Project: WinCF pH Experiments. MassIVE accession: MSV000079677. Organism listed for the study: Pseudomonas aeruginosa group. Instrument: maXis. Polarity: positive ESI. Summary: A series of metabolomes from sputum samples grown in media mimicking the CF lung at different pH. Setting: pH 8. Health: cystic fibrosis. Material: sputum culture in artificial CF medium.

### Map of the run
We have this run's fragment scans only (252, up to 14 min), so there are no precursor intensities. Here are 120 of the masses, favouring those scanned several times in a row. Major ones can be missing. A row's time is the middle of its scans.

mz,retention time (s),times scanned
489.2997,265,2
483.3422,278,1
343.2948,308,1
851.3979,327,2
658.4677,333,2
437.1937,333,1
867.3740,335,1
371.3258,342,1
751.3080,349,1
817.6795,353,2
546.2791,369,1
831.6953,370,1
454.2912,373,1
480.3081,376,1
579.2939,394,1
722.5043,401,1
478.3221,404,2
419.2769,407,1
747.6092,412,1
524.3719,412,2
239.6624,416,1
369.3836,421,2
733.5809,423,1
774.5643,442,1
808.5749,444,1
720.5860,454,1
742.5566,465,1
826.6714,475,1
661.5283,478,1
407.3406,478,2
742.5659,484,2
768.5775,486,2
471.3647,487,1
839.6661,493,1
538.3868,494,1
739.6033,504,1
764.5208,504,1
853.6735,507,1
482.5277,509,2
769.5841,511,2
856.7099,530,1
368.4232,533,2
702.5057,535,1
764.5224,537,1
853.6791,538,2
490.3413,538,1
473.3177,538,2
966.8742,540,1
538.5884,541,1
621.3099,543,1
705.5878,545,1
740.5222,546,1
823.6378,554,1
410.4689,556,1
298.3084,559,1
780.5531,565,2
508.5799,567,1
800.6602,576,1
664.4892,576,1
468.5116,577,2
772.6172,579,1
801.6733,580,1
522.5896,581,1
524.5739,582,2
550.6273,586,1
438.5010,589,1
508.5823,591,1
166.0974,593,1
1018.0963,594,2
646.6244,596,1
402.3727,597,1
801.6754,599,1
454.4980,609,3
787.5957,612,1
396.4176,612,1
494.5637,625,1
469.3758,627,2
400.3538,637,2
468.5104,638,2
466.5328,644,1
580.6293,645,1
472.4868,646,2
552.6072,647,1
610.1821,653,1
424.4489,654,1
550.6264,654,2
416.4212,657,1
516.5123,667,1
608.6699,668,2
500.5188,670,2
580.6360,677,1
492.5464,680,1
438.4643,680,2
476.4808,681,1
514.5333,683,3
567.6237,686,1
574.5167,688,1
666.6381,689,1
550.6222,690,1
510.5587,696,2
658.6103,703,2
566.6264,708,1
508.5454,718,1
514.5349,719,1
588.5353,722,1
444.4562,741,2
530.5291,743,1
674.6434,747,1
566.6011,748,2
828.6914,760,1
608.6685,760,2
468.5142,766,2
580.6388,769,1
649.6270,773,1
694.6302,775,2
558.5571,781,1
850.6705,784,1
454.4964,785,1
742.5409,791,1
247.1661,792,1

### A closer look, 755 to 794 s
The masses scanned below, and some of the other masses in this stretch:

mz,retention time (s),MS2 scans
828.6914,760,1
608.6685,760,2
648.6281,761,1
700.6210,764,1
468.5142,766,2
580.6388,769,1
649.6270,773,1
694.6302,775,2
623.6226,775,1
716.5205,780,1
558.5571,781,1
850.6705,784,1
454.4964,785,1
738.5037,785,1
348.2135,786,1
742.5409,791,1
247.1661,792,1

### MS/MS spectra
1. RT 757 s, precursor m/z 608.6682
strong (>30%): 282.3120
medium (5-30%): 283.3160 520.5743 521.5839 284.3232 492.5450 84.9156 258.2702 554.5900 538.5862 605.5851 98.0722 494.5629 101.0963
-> Tentative composition C41H86NO+. A better scan would help confirm this. Some main peaks are unassigned, so the spectrum may be mixed.

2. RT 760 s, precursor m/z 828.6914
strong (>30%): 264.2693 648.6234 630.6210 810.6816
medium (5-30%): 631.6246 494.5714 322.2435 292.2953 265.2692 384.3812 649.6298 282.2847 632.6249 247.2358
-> Precursor loses H2O to 810.6816. Likely the lipid HexCer 42:1;O3 (C48H93NO9, [M+H]+).

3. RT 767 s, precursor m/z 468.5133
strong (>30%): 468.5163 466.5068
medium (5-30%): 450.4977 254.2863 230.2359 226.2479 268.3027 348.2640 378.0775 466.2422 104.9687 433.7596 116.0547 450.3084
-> Tentative composition C31H66NO+. A better scan would help confirm this.

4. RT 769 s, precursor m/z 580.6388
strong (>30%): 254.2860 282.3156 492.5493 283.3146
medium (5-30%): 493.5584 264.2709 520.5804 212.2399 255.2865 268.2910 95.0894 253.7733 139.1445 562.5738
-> Peaks explained: 520.5804 C36H74N+, 492.5493 C34H70N+, 282.3156 C19H40N+. Tentative composition C39H82NO+.

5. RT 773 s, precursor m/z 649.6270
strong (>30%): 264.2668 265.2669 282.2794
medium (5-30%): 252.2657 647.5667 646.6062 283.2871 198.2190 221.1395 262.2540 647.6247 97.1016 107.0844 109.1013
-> Tentatively the lipid Cer 41:3;O2 (C41H77NO3, [M+NH4]+). A better scan would help confirm this.

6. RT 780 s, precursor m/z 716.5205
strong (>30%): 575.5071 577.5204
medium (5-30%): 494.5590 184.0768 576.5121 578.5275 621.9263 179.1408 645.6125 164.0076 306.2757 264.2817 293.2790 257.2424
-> Tentative composition C39H75NO8P+.

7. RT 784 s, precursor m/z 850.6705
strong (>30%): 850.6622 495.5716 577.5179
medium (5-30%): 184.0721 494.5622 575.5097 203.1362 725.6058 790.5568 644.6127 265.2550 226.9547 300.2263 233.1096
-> Level 3: PC O-42:5 | C50H92NO7P | [M+H]+.

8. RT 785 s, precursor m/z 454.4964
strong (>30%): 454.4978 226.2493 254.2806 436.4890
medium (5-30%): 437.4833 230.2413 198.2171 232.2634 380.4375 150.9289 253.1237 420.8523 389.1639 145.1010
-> Tentative composition C30H64NO+. A better scan would help confirm this. Some main peaks are unassigned, so the spectrum may be mixed.

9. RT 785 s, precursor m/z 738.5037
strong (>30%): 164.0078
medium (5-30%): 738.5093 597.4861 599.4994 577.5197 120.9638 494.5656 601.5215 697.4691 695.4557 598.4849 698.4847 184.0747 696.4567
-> Precursor loses C2H8NO4P to 597.4861. Assigned ions: 599.4994 C37H68NaO4+, 598.4849 C38H64NO4+, 494.5656 C34H72N+, 164.0078 C2H8NNaO4P+. Tentative composition C39H74NNaO8P+.

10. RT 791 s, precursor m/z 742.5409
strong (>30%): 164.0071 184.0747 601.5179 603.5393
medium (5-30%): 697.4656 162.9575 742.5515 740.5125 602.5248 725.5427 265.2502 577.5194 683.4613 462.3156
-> Precursor loses C2H8NO4P to 601.5179. Assigned ions: 601.5179 C39H69O4+, 184.0747 C12H10NO+. Tentative composition C41H77NO8P+.

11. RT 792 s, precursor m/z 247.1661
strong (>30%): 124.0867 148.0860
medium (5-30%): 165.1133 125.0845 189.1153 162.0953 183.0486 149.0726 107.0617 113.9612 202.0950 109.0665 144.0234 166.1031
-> Tentative composition C12H19N6+. A better scan would help confirm this.

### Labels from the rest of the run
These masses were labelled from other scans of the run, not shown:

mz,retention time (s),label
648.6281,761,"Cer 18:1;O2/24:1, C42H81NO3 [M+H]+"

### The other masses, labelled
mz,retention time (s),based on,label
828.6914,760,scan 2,"likely HexCer 42:1;O3, C48H93NO9 [M+H]+"
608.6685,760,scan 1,tentatively C41H86NO+ (the spectrum may be mixed)
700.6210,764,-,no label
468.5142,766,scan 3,tentatively C31H66NO+
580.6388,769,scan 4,tentatively C39H82NO+
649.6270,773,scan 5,"tentatively Cer 41:3;O2, C41H77NO3 [M+NH4]+"
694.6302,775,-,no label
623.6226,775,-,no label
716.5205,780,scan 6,tentatively C39H75NO8P+
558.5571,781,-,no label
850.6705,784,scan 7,"PC O-42:5, C50H92NO7P [M+H]+"
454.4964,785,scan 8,tentatively C30H64NO+ (the spectrum may be mixed)
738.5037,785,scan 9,tentatively C39H74NNaO8P+
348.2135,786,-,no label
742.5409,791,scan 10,tentatively C41H77NO8P+
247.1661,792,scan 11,tentatively C12H19N6+